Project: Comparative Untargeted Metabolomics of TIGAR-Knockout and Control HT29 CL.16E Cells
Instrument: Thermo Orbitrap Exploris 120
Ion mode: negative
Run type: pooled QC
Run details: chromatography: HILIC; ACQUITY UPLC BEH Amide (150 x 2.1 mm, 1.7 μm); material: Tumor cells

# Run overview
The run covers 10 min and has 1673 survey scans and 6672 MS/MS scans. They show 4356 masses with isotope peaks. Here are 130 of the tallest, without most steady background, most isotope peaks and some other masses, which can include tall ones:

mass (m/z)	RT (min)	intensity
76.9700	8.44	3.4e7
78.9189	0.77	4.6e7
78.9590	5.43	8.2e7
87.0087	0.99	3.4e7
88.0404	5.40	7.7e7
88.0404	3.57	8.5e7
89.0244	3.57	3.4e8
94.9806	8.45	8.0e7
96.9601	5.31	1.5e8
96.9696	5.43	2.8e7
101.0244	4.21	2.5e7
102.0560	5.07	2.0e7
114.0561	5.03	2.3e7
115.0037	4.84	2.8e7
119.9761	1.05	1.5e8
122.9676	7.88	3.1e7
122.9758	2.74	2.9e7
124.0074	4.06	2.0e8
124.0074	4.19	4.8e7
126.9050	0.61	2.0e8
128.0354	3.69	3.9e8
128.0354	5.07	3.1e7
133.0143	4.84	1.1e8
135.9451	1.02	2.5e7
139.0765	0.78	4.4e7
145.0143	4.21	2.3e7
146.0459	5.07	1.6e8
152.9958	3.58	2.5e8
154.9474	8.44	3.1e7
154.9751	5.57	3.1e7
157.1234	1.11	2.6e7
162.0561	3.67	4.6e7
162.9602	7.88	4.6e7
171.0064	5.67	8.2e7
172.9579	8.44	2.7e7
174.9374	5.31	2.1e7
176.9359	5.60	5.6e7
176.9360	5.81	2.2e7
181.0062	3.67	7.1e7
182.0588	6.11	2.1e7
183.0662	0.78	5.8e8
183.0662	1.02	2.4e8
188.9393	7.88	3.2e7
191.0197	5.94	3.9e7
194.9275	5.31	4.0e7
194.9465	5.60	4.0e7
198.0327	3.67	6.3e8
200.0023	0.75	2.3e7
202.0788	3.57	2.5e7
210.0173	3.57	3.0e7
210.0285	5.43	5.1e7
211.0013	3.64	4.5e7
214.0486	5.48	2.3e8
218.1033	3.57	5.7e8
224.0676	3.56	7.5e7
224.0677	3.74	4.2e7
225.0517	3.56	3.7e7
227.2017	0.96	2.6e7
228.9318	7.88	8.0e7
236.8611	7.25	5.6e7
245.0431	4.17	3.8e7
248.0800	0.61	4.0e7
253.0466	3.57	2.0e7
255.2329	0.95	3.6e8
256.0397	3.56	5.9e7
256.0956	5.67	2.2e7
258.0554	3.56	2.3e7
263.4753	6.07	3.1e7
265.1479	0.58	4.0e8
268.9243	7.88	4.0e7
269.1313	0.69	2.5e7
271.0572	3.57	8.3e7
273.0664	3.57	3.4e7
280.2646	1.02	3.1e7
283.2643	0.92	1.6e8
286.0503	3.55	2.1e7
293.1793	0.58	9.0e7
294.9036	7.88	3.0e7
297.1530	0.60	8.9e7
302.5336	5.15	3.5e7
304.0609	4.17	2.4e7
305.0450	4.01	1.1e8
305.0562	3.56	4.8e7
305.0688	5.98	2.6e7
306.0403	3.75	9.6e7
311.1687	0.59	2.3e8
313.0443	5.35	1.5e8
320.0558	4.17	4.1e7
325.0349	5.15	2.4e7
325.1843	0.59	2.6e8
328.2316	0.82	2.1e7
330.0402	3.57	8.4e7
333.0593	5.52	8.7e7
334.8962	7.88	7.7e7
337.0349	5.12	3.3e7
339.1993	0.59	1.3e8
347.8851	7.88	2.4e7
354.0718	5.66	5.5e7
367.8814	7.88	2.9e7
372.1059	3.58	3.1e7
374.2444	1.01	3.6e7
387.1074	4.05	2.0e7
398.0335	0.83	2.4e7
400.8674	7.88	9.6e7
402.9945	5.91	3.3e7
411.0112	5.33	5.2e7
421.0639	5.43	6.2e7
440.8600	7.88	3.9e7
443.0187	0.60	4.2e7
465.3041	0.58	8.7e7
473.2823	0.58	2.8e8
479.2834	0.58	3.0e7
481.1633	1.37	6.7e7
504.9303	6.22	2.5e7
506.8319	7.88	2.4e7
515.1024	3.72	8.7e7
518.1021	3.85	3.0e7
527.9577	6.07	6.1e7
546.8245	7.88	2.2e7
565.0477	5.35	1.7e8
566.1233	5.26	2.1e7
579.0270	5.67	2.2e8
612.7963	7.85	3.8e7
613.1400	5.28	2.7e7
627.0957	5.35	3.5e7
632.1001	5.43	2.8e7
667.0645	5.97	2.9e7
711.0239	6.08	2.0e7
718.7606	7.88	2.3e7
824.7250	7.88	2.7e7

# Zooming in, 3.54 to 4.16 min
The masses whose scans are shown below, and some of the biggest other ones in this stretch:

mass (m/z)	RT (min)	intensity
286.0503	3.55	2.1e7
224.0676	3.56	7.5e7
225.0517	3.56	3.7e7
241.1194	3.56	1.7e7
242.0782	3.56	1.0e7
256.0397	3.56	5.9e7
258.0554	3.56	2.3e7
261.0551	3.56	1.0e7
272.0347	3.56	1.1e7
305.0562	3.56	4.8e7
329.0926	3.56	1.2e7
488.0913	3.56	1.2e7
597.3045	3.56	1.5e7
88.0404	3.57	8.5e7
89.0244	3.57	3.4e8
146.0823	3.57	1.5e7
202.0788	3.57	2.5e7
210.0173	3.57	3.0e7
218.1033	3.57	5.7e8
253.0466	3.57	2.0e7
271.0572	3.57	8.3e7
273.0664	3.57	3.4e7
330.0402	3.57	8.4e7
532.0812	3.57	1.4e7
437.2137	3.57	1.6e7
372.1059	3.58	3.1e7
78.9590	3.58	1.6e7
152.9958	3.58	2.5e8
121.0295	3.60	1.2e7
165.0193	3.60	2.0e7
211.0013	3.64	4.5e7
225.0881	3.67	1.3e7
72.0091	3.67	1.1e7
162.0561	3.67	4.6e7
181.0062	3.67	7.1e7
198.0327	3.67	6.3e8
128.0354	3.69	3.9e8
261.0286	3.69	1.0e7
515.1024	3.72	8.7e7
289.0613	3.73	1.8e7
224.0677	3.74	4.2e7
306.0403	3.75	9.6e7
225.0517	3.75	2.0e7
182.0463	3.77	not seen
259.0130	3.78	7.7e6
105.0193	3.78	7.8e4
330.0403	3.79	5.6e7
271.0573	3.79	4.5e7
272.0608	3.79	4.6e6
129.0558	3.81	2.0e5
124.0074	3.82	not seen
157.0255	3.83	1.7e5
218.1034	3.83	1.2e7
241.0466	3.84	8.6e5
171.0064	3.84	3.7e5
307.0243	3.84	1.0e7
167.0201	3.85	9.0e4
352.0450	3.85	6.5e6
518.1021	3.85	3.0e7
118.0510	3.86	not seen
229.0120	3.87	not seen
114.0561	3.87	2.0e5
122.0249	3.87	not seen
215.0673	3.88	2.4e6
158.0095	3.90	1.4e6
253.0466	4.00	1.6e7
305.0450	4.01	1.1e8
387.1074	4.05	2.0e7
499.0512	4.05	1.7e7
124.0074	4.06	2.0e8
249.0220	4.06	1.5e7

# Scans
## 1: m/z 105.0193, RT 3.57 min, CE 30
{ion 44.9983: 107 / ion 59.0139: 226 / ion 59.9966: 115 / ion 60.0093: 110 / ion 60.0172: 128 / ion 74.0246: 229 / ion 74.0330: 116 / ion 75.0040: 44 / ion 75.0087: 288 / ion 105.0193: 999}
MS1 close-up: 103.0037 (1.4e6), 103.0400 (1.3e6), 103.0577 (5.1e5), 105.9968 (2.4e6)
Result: The ion is C3H5O4-. This scan alone may not settle the call.

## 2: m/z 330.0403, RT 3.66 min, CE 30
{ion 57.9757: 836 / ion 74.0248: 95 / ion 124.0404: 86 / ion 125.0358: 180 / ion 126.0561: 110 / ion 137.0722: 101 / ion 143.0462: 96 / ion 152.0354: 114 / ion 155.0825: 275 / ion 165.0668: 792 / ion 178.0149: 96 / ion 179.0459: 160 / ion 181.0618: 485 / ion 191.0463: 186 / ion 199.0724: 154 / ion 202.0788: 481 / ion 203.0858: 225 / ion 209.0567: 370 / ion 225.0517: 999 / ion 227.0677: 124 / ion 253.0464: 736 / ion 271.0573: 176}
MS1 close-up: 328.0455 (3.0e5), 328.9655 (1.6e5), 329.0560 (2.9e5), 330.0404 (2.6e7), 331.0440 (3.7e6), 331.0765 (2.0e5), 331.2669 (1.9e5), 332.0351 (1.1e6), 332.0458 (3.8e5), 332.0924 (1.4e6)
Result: C11H12N3O7S-; most likely C11H13N3O7S as [M-H]-. No structure assigned.
Annotated peaks:
271.0573 = C10H11N2O7- (loss of CHNS)
253.0464 = C10H9N2O6- (loss of CH3NOS)
227.0677 = C9H11N2O5- (loss of C2HNO2S)
225.0517 = C9H9N2O5- (loss of C2H3NO2S)
209.0567 = C9H9N2O4- (loss of C2H3NO3S)
199.0724 = C8H11N2O4- (loss of C3HNO3S)
191.0463 = C9H7N2O3- (loss of C2H5NO4S)
181.0618 = C8H9N2O3- (loss of C3H3NO4S)
179.0459 = C8H7N2O3- (loss of C3H5NO4S)
165.0668 = C8H9N2O2- (loss of C3H3NO5S)
152.0354 = C7H6NO3- (loss of C4H6N2O4S)
143.0462 = C5H7N2O3- (loss of C6H5NO4S)
137.0722 = C7H9N2O- (loss of C4H3NO6S)
126.0561 = C6H8NO2-
125.0358 = C5H5N2O2-
124.0404 = C6H6NO2-
74.0248 = C2H4NO2-
57.9757 = CNS-

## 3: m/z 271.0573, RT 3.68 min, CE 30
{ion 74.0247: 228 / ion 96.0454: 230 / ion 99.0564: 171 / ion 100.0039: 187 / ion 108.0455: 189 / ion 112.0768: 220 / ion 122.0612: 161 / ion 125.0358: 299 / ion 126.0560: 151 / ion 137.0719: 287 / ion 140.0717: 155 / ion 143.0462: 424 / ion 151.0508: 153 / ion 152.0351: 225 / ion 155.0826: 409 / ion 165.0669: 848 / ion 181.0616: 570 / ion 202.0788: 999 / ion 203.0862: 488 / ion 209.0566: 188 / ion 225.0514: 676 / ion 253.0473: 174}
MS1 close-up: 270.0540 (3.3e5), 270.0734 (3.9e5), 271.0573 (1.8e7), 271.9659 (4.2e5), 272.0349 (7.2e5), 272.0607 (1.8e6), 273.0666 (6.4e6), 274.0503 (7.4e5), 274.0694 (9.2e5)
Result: Elutes with scan 2, whose fragments include this mass, so it may be a piece broken off in the ion source. From this scan alone: The ion is C10H11N2O7-. Likely class: Carboxylic acids and derivatives.
Annotated peaks:
253.0473 = C10H9N2O6- (loss of H2O)
225.0514 = C9H9N2O5- (loss of CH2O2)
209.0566 = C9H9N2O4- (loss of CH2O3)
181.0616 = C8H9N2O3- (loss of C2H2O4)
165.0669 = C8H9N2O2- (loss of C2H2O5)
155.0826 = C7H11N2O2- (loss of C3O5)
152.0351 = C7H6NO3- (loss of C3H5NO4)
151.0508 = C7H7N2O2- (loss of C3H4O5)
143.0462 = C5H7N2O3- (loss of C5H4O4)
140.0717 = C7H10NO2- (loss of C3HNO5)
137.0719 = C7H9N2O- (loss of C3H2O6)
126.0560 = C6H8NO2- (loss of C4H3NO5)
125.0358 = C5H5N2O2- (loss of C5H6O5)
122.0612 = C7H8NO- (loss of C3H3NO6)
108.0455 = C6H6NO- (loss of C4H5NO6)
100.0039 = C3H2NO3- (loss of C7H9NO4)
99.0564 = C4H7N2O- (loss of C6H4O6)
96.0454 = C5H6NO- (loss of C5H5NO6)
74.0247 = C2H4NO2- (loss of C8H7NO5)

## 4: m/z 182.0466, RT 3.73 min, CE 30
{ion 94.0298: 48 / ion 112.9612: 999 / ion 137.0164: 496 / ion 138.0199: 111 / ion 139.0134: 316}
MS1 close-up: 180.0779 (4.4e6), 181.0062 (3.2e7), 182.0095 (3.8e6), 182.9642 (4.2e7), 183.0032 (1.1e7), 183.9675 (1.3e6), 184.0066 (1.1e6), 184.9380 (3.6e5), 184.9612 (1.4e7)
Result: Ion formula probably C8H8NO4-. This scan alone may not settle the call. Much of the strong signal is not assigned to this ion.

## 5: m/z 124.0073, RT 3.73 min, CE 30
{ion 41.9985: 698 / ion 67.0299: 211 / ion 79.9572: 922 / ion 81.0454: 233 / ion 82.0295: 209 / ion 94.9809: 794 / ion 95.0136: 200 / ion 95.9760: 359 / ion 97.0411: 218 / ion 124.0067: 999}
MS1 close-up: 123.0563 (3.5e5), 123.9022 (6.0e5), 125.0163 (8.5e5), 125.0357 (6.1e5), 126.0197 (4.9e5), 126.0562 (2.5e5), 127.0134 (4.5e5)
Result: C2H6NO3S-; most likely C2H7NO3S as [M-H]-. No structure assigned.
Ranked candidates for C2H7NO3S [M-H]-:
Taurine, NCCS(=O)(=O)O 0.38
other 0.62
Annotated peaks:
124.0067 = C2H6NO3S- (precursor)
94.9809 = CH3O3S- (loss of CH3N)
41.9985 = CNO-

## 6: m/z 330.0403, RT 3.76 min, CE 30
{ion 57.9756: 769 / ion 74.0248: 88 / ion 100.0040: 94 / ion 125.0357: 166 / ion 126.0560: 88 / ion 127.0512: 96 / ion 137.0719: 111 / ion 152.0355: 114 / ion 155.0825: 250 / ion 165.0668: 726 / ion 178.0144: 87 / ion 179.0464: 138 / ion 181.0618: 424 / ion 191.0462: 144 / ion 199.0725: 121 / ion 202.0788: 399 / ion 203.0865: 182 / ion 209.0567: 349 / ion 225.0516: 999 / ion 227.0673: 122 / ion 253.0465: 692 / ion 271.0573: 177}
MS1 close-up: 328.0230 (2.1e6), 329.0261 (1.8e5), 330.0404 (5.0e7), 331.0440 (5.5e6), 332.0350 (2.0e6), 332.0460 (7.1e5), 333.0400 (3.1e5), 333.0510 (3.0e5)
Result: C11H12N3O7S-; most likely C11H13N3O7S as [M-H]-. No structure assigned.
Annotated peaks:
271.0573 = C10H11N2O7- (loss of CHNS)
253.0465 = C10H9N2O6- (loss of CH3NOS)
227.0673 = C9H11N2O5- (loss of C2HNO2S)
225.0516 = C9H9N2O5- (loss of C2H3NO2S)
209.0567 = C9H9N2O4- (loss of C2H3NO3S)
199.0725 = C8H11N2O4- (loss of C3HNO3S)
191.0462 = C9H7N2O3- (loss of C2H5NO4S)
181.0618 = C8H9N2O3- (loss of C3H3NO4S)
179.0464 = C8H7N2O3- (loss of C3H5NO4S)
165.0668 = C8H9N2O2- (loss of C3H3NO5S)
152.0355 = C7H6NO3- (loss of C4H6N2O4S)
137.0719 = C7H9N2O- (loss of C4H3NO6S)
127.0512 = C5H7N2O2-
126.0560 = C6H8NO2-
125.0357 = C5H5N2O2-
100.0040 = C3H2NO3-
74.0248 = C2H4NO2-
57.9756 = CNS-

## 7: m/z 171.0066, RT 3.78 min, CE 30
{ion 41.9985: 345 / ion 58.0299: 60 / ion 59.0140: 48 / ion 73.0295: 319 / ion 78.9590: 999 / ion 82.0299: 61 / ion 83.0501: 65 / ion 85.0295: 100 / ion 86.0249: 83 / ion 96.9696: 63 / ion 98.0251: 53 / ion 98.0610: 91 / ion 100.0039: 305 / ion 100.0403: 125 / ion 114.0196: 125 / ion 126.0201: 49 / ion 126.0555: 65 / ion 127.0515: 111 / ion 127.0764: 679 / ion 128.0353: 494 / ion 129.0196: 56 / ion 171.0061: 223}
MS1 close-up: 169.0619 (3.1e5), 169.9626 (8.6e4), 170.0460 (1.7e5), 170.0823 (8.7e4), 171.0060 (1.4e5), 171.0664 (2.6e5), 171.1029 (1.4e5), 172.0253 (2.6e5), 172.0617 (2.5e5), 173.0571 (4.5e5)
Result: C3H8O6P-; most likely C3H9O6P as [M-H]-. No structure assigned. The spectrum may be mixed.

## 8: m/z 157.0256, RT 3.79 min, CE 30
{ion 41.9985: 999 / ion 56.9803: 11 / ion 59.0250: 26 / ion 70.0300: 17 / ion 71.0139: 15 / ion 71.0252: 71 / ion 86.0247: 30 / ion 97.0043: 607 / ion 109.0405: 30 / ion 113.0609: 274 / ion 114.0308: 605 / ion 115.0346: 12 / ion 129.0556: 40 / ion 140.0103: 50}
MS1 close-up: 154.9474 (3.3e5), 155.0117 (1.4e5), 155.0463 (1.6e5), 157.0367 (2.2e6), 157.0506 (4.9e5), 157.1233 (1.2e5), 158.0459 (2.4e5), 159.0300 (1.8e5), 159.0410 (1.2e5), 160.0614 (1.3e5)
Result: The ion is C5H5N2O4-.
Annotated peaks:
97.0043 = C3HN2O2- (loss of C2H4O2)
71.0252 = C2H3N2O- (loss of C3H2O3)
41.9985 = CNO- (loss of C4H5NO3)

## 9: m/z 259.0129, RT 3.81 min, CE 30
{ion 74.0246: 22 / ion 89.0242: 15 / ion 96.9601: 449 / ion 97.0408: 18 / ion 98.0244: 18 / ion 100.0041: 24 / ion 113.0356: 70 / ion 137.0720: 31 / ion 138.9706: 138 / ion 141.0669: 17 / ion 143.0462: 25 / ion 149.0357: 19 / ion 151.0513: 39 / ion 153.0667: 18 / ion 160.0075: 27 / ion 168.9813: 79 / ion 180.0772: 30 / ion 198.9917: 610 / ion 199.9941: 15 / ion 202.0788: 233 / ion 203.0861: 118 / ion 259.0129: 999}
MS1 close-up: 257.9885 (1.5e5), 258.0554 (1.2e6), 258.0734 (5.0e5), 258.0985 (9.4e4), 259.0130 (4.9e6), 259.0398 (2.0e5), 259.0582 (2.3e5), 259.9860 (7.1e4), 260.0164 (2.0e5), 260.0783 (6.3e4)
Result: The ion is C6H11O9S-.
Annotated peaks:
259.0129 = C6H11O9S- (precursor)
198.9917 = C4H7O7S- (loss of C2H4O2)
168.9813 = C3H5O6S- (loss of C3H6O3)
138.9706 = C2H3O5S- (loss of C4H8O4)
96.9601 = HO4S- (loss of C6H10O5)

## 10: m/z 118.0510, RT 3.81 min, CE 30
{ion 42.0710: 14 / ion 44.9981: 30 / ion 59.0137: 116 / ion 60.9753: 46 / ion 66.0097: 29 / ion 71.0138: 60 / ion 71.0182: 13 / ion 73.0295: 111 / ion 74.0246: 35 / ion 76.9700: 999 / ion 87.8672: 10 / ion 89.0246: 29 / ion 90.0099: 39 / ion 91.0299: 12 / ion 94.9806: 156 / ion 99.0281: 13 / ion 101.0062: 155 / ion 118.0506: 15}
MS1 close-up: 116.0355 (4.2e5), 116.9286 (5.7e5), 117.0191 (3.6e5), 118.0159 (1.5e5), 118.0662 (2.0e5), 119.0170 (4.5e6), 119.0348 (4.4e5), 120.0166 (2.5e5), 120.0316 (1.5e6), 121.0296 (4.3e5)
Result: Ion formula probably C4H8NO3-. Much of the strong signal is not assigned to this ion.

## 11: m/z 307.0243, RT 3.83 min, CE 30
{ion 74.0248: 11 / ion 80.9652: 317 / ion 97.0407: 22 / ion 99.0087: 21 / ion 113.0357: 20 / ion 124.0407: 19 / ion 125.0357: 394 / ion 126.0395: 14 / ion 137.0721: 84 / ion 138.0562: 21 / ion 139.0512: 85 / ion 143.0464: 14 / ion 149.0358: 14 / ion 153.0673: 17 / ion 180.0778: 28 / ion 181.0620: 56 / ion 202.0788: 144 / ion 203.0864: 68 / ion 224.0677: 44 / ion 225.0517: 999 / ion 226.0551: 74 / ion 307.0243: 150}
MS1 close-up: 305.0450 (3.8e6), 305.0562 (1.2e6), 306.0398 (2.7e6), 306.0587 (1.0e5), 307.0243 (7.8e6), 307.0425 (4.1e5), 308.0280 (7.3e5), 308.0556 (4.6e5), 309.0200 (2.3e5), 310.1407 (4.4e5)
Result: Tentative formulas, best first: C9H11N2O8S-, score 0.63. Top candidate: [M-H]- of C9H12N2O8S. Under C9H11N2O8S-: assigned ions: 225.0517 C9H9N2O5-, 181.0620 C8H9N2O3-, 139.0512 C6H7N2O2-, 137.0721 C7H9N2O-, 125.0357 C5H5N2O2-, 80.9652 HO3S-.

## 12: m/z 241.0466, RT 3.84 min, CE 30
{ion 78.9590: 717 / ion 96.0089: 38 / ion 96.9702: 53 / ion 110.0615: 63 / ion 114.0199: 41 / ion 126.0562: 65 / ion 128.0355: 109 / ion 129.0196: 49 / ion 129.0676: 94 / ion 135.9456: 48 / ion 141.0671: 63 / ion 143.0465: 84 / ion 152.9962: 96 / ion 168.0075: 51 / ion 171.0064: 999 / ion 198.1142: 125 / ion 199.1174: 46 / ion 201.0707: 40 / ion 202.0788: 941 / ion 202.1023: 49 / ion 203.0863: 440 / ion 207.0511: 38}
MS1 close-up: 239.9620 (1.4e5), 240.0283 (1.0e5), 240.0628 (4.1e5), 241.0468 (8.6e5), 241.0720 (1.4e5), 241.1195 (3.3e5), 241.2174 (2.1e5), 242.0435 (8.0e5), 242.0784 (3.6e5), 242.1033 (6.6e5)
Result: By mass alone: 143.0465 C5H7N2O3-, 128.0355 C5H6NO3-, 126.0562 C6H8NO2-, 110.0615 C6H8NO-.

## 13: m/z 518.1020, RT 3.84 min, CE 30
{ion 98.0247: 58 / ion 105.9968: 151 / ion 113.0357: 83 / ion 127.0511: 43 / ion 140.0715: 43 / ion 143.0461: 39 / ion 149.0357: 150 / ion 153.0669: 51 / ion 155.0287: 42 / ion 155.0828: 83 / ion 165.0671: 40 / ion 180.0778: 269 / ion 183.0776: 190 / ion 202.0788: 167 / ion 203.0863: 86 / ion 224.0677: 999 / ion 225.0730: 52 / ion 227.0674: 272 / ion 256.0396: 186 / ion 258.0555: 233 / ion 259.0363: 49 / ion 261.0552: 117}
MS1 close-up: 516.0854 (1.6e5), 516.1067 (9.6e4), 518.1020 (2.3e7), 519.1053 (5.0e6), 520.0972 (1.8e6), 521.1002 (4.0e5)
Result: C18H24N5O9S2-; most likely C18H25N5O9S2 as [M-H]-. No structure assigned.
Ranked candidates for C18H25N5O9S2 [M-H]-:
N#CCCC(=O)NC(CSSCC(NC(=O)CCC=O)C(=O)NCC(=O)O)C(=O)NCC(=O)O (in silico) 0.13
other 0.87
Annotated peaks:
224.0677 = C9H10N3O4-
183.0776 = C8H11N2O3-
180.0778 = C8H10N3O2-
165.0671 = C8H9N2O2-
155.0828 = C7H11N2O2-
155.0287 = C6H7N2OS-
153.0669 = C7H9N2O2-
149.0357 = C7H5N2O2-
140.0715 = C7H10NO2-
127.0511 = C5H7N2O2-
113.0357 = C4H5N2O2-
105.9968 = C2H4NO2S-
98.0247 = C4H4NO2-

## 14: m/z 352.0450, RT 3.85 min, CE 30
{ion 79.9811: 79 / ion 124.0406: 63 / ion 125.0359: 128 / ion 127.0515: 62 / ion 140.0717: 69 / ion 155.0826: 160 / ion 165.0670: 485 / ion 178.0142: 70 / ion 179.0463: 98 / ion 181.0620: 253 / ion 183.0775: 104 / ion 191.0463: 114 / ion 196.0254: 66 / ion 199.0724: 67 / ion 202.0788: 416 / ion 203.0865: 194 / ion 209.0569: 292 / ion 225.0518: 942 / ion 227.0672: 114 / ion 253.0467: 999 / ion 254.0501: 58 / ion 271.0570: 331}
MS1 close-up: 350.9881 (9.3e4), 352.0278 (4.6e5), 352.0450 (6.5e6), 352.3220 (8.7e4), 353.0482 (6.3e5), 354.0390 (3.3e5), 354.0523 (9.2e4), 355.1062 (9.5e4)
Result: Tentative formulas, best first: C10H14N3O9S-, score 0.79. Under C10H14N3O9S-: fragment formulas: 271.0570 C10H11N2O7-, 253.0467 C10H9N2O6-, 227.0672 C9H11N2O5-, 225.0518 C9H9N2O5-, 209.0569 C9H9N2O4-, 199.0724 C8H11N2O4-, 196.0254 C8H6NO5-, 191.0463 C9H7N2O3-, 183.0775 C8H11N2O3-, 181.0620 C8H9N2O3-, 179.0463 C8H7N2O3-, 165.0670 C8H9N2O2-, 155.0826 C7H11N2O2-, 140.0717 C7H10NO2-, 127.0515 C5H7N2O2-, 125.0359 C5H5N2O2-, 124.0406 C6H6NO2-.

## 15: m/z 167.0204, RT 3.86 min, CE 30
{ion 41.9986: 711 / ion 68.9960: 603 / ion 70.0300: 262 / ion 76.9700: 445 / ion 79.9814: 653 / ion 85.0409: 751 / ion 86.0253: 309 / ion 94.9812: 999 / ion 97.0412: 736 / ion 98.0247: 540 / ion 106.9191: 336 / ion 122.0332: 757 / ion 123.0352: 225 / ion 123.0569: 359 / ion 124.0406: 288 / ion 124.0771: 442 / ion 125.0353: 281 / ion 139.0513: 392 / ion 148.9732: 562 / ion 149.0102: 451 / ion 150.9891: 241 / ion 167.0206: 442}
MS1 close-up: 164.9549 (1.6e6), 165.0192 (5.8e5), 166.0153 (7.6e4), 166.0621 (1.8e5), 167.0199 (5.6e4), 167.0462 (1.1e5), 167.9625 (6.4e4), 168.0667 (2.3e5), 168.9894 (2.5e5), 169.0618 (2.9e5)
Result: Precursor loses H2O to 149.0102. By mass alone: 98.0247 C4H4NO2-. The spectrum may be mixed.

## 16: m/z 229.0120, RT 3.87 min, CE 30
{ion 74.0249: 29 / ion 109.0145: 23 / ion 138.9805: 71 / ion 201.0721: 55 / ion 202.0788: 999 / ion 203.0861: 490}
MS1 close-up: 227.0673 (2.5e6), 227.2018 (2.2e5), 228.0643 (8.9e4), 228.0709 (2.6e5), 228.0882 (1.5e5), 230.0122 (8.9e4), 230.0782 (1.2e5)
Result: Ion formula probably C5H10O8P-. Much of the strong signal is not assigned to this ion.

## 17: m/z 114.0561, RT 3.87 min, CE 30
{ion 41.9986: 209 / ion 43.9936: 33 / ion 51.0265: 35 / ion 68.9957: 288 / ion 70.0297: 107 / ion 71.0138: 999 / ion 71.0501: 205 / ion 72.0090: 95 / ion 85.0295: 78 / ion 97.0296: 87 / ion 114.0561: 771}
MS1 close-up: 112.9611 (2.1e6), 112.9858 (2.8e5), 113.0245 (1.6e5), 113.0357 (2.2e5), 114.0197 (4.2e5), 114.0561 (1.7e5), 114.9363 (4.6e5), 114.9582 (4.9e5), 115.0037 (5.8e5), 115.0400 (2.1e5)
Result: The ion is C5H8NO2-.
Annotated peaks:
114.0561 = C5H8NO2- (precursor)
97.0296 = C5H5O2- (loss of NH3)
85.0295 = C4H5O2- (loss of CH3N)
72.0090 = C2H2NO2- (loss of C3H6)
71.0501 = C4H7O- (loss of HNCO)
71.0138 = C3H3O2- (loss of C2H5N)
70.0297 = C3H4NO- (loss of C2H4O)
41.9986 = CNO- (loss of C4H8O)

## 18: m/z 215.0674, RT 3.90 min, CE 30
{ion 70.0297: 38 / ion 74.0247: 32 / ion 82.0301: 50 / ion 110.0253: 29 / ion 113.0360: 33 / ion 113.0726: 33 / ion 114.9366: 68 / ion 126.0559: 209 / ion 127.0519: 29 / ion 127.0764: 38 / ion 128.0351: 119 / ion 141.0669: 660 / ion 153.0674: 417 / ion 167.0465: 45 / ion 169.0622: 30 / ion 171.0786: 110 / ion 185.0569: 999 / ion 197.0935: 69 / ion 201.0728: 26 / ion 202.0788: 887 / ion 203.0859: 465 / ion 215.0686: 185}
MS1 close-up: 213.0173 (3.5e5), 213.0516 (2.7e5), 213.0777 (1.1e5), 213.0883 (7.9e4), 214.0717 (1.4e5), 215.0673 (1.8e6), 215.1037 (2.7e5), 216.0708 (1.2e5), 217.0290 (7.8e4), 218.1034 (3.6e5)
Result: The ion is C8H11N2O5-. Likely class: Carboxylic acids and derivatives.
Annotated peaks:
215.0686 = C8H11N2O5- (precursor)
185.0569 = C7H9N2O4- (loss of CH2O)
167.0465 = C7H7N2O3- (loss of CH4O2)
153.0674 = C7H9N2O2- (loss of CH2O3)
141.0669 = C6H9N2O2- (loss of C2H2O3)
128.0351 = C5H6NO3- (loss of C3H5NO2)
126.0559 = C6H8NO2- (loss of C2H3NO3)
82.0301 = C4H4NO- (loss of C4H7NO4)

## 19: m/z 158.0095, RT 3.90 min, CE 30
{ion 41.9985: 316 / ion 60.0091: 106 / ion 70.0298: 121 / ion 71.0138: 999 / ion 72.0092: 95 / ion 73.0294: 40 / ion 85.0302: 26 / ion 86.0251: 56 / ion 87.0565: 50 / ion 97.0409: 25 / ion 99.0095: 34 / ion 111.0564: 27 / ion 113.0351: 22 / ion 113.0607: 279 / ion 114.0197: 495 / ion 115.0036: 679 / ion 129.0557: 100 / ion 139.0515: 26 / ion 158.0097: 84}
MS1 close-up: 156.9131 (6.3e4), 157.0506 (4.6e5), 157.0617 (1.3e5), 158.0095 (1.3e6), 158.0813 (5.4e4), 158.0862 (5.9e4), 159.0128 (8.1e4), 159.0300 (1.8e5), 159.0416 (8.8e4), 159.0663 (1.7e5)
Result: C5H4NO5-; most likely C5H5NO5 as [M-H]-. No structure assigned. Likely class: Carboxylic acids and derivatives.
Ranked candidates for C5H5NO5 [M-H]-:
2-(2,5-dioxo-1,3-oxazolidin-4-yl)acetic acid, O=C(O)CC1NC(=O)OC1=O 0.14
O=C1CC(C(=O)O)NC(=O)O1 (in silico) 0.13
2-isocyanatobutanedioic acid, O=C=NC(CC(=O)O)C(=O)O 0.10
[(3S)-2,5-dioxooxolan-3-yl]carbamic acid, O=C(O)NC1CC(=O)OC1=O 0.05
5-amino-1,3-dioxepane-2,4,7-trione, NC1CC(=O)OC(=O)OC1=O 0.04
other 0.54
Annotated peaks:
158.0097 = C5H4NO5- (precursor)
115.0036 = C4H3O4- (loss of HNCO)
114.0197 = C4H4NO3- (loss of CO2)
86.0251 = C3H4NO2- (loss of C2O3)
72.0092 = C2H2NO2- (loss of C3H2O3)
71.0138 = C3H3O2- (loss of C2HNO3)
70.0298 = C3H4NO- (loss of C2O4)
60.0091 = CH2NO2- (loss of C4H2O3)
41.9985 = CNO- (loss of C4H4O4)

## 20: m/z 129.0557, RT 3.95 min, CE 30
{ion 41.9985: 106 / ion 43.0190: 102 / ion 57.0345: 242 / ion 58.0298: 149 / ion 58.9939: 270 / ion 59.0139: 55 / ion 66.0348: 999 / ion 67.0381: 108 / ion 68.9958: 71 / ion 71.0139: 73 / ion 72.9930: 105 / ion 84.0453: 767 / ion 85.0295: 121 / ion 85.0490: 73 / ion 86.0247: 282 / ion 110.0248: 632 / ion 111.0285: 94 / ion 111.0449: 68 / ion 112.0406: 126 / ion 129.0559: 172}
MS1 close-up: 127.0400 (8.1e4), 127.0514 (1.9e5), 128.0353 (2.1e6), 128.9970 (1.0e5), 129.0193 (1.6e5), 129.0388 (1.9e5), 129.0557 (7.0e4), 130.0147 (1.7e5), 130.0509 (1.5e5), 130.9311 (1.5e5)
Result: The ion is C6H9O3-. The spectrum may be mixed.

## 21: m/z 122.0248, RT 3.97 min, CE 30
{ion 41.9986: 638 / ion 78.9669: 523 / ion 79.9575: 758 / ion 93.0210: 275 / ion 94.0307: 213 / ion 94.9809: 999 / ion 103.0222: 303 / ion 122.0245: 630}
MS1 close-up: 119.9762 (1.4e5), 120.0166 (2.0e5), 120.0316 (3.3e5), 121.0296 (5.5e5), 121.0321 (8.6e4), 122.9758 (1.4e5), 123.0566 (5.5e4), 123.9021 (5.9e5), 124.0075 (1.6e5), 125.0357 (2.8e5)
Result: C6H4NO2-; most likely C6H5NO2 as [M-H]-. No structure assigned.

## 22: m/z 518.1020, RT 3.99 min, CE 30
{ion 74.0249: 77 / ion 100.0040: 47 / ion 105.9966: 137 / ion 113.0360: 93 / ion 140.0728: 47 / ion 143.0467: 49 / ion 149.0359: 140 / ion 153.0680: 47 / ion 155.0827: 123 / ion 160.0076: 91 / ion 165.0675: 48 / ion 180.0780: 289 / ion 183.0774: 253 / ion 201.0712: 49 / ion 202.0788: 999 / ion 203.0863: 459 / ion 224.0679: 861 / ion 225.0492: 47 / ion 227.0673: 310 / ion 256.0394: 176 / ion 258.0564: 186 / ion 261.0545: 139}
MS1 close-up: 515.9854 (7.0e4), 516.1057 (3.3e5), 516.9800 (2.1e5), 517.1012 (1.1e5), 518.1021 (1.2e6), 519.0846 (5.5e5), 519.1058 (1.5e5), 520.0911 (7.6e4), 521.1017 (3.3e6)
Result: C18H24N5O9S2-; most likely C18H25N5O9S2 as [M-H]-. No structure assigned.
Ranked candidates for C18H25N5O9S2 [M-H]-:
N#CCCC(=O)NC(CSSCC(NC(=O)CCC=O)C(=O)NCC(=O)O)C(=O)NCC(=O)O (in silico) 0.13
other 0.87
Annotated peaks:
261.0545 = C9H13N2O5S-
256.0394 = C9H10N3O4S-
224.0679 = C9H10N3O4-
183.0774 = C8H11N2O3-
180.0780 = C8H10N3O2-
165.0675 = C8H9N2O2-
160.0076 = C5H6NO3S-
155.0827 = C7H11N2O2-
149.0359 = C7H5N2O2-
143.0467 = C5H7N2O3-
113.0360 = C4H5N2O2-
105.9966 = C2H4NO2S-
100.0040 = C3H2NO3-
74.0249 = C2H4NO2-

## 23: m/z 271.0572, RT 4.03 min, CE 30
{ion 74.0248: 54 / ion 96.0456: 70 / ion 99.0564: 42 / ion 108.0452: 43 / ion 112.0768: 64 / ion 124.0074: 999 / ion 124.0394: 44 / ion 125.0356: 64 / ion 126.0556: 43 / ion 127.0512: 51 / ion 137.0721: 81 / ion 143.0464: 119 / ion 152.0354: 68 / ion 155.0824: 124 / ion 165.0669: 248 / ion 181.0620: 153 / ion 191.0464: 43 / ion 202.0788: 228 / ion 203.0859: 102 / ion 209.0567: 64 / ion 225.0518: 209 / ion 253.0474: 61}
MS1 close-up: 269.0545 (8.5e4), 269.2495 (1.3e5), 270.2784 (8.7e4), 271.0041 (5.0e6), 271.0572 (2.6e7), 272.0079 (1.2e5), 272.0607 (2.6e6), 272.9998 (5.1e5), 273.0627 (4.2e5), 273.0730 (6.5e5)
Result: This mass peaks at the same time as that of scan 2, which has this ion among its fragments, so it may be a piece broken off in the ion source. Going by this scan only: The ion is C10H11N2O7-. Much of the strong signal is not assigned to this ion.

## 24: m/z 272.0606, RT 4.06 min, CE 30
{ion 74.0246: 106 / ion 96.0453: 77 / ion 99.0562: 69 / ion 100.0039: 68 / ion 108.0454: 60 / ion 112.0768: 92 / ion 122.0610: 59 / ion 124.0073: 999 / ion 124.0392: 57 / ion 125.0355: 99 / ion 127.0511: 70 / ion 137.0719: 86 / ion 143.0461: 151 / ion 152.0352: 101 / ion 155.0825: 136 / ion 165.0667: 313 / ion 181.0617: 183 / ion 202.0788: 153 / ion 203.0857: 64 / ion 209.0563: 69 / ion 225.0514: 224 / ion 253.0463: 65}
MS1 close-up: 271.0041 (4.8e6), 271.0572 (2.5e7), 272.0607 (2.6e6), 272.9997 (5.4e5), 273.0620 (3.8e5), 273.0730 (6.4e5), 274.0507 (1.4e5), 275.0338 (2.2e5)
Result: C10H11N2O7-; most likely C10H12N2O7 as [M-H]-. No structure assigned. What was isolated is the M+1 isotope of that ion.

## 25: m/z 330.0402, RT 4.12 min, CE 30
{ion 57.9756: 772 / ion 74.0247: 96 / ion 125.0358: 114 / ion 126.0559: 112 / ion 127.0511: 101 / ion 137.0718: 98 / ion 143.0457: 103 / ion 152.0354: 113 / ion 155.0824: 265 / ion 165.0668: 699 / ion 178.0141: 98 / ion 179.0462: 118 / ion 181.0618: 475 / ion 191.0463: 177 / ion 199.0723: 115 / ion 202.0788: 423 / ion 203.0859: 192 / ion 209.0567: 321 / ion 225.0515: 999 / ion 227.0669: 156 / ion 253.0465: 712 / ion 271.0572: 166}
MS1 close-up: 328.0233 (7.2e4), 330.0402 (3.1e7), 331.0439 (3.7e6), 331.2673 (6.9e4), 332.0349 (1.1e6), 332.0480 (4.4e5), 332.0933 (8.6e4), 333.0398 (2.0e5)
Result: C11H12N3O7S-; most likely C11H13N3O7S as [M-H]-. No structure assigned.
Annotated peaks:
271.0572 = C10H11N2O7- (loss of CHNS)
253.0465 = C10H9N2O6- (loss of CH3NOS)
227.0669 = C9H11N2O5- (loss of C2HNO2S)
225.0515 = C9H9N2O5- (loss of C2H3NO2S)
209.0567 = C9H9N2O4- (loss of C2H3NO3S)
199.0723 = C8H11N2O4- (loss of C3HNO3S)
191.0463 = C9H7N2O3- (loss of C2H5NO4S)
181.0618 = C8H9N2O3- (loss of C3H3NO4S)
179.0462 = C8H7N2O3- (loss of C3H5NO4S)
165.0668 = C8H9N2O2- (loss of C3H3NO5S)
152.0354 = C7H6NO3- (loss of C4H6N2O4S)
143.0457 = C5H7N2O3- (loss of C6H5NO4S)
137.0718 = C7H9N2O- (loss of C4H3NO6S)
127.0511 = C5H7N2O2-
126.0559 = C6H8NO2-
125.0358 = C5H5N2O2-
74.0247 = C2H4NO2-
57.9756 = CNS-

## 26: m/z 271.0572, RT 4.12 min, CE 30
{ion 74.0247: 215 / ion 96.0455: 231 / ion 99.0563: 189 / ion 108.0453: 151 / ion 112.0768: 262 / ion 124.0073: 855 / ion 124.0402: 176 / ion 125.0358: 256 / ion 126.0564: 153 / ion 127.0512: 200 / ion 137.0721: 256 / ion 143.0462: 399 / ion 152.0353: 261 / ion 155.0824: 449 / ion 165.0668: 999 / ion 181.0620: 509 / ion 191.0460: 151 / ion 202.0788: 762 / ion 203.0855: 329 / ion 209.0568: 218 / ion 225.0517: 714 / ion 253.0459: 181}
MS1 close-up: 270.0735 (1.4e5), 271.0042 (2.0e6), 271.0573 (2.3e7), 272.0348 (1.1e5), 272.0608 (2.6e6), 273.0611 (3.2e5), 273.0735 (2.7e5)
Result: This mass peaks at the same time as that of scan 2, which has this ion among its fragments, so it may be a piece broken off in the ion source. From this scan alone: The ion is C10H11N2O7-.
Annotated peaks:
253.0459 = C10H9N2O6- (loss of H2O)
225.0517 = C9H9N2O5- (loss of CH2O2)
209.0568 = C9H9N2O4- (loss of CH2O3)
191.0460 = C9H7N2O3- (loss of CH4O4)
181.0620 = C8H9N2O3- (loss of C2H2O4)
165.0668 = C8H9N2O2- (loss of C2H2O5)
155.0824 = C7H11N2O2- (loss of C3O5)
152.0353 = C7H6NO3- (loss of C3H5NO4)
143.0462 = C5H7N2O3- (loss of C5H4O4)
137.0721 = C7H9N2O- (loss of C3H2O6)
127.0512 = C5H7N2O2- (loss of C5H4O5)
126.0564 = C6H8NO2- (loss of C4H3NO5)
125.0358 = C5H5N2O2- (loss of C5H6O5)
124.0402 = C6H6NO2- (loss of C4H5NO5)
108.0453 = C6H6NO- (loss of C4H5NO6)
99.0563 = C4H7N2O- (loss of C6H4O6)
96.0455 = C5H6NO- (loss of C5H5NO6)
74.0247 = C2H4NO2- (loss of C8H7NO5)

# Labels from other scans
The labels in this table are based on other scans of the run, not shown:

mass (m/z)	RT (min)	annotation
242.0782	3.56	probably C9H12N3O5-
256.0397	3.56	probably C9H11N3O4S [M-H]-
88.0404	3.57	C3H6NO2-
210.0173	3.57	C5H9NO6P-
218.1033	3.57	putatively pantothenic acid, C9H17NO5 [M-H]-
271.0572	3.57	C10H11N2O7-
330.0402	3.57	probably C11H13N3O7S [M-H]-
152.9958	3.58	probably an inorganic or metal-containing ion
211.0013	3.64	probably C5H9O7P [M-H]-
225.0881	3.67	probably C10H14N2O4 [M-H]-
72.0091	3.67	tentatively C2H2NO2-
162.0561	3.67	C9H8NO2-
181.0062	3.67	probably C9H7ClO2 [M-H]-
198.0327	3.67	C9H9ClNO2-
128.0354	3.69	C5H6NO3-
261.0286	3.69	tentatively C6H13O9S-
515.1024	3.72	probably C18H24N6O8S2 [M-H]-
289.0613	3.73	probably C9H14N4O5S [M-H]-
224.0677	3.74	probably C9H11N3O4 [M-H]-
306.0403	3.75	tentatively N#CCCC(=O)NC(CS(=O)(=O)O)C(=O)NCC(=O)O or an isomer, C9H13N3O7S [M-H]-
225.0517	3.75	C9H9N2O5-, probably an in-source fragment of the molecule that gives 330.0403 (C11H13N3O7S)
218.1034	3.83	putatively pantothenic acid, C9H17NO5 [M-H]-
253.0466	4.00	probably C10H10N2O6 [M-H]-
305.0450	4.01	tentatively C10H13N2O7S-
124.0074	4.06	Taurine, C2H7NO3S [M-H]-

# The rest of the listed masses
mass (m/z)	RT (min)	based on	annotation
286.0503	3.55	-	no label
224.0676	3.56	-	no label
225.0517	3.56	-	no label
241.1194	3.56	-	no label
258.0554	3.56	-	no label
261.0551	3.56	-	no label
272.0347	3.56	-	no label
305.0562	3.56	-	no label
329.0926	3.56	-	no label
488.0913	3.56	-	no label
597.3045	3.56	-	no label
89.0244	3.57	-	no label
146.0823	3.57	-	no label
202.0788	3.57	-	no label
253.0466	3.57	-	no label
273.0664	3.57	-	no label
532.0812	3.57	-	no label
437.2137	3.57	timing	probably [2M-H]- of the molecule that gives 218.1033 (putatively pantothenic acid)
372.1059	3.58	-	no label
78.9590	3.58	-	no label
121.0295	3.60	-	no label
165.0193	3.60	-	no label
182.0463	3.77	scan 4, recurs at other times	tentatively C8H8NO4- (the spectrum may be mixed) (not in the survey scan, so doubtful) (perhaps background, or a peak's tail)
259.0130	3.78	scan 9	C6H11O9S-
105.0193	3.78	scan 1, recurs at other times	probably C3H5O4- (perhaps background, or a peak's tail)
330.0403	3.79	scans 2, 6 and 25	probably C11H13N3O7S [M-H]-
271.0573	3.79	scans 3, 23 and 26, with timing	C10H11N2O7-, probably an in-source fragment of the molecule that gives 330.0403 (C11H13N3O7S)
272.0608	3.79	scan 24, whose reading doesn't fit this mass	no label
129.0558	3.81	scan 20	probably C6H9O3- (the spectrum may be mixed)
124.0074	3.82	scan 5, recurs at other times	probably C2H7NO3S [M-H]- (not in the survey scan, so doubtful) (perhaps background, or a peak's tail)
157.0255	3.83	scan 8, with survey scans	probably an isotope peak of 155.0285, and not the ion that its scan alone suggests
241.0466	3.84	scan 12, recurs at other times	no label (perhaps background, or a peak's tail)
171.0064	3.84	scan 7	probably C3H9O6P [M-H]- (the spectrum may be mixed)
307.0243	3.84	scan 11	no label
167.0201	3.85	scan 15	no label
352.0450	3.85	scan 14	no label
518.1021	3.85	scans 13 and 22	probably C18H25N5O9S2 [M-H]-
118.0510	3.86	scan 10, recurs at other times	tentatively C4H8NO3- (the spectrum may be mixed) (not in the survey scan, so doubtful) (perhaps background, or a peak's tail)
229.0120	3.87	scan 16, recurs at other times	tentatively C5H10O8P- (the spectrum may be mixed) (not in the survey scan, so doubtful) (perhaps background, or a peak's tail)
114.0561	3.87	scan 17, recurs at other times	C5H8NO2- (perhaps background, or a peak's tail)
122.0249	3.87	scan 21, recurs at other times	probably C6H5NO2 [M-H]- (not in the survey scan, so doubtful) (perhaps background, or a peak's tail)
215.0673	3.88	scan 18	C8H11N2O5-
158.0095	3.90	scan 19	probably C5H5NO5 [M-H]-
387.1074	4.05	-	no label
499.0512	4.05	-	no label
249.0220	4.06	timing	probably [2M-H]- of the molecule that gives 124.0074 (Taurine)

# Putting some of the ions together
- At 3.57 min, 2 masses probably come from one molecule, putatively pantothenic acid (C9H17NO5): 218.1033 [M-H]- and 437.2137 [2M-H]-.
- At 3.79 min, 3 masses probably come from one molecule, C11H13N3O7S: 330.0403 [M-H]-, 225.0517 fragment and 271.0573 fragment.
- At 4.06 min, 2 masses probably come from one molecule, Taurine (C2H7NO3S): 124.0074 [M-H]- and 249.0220 [2M-H]-.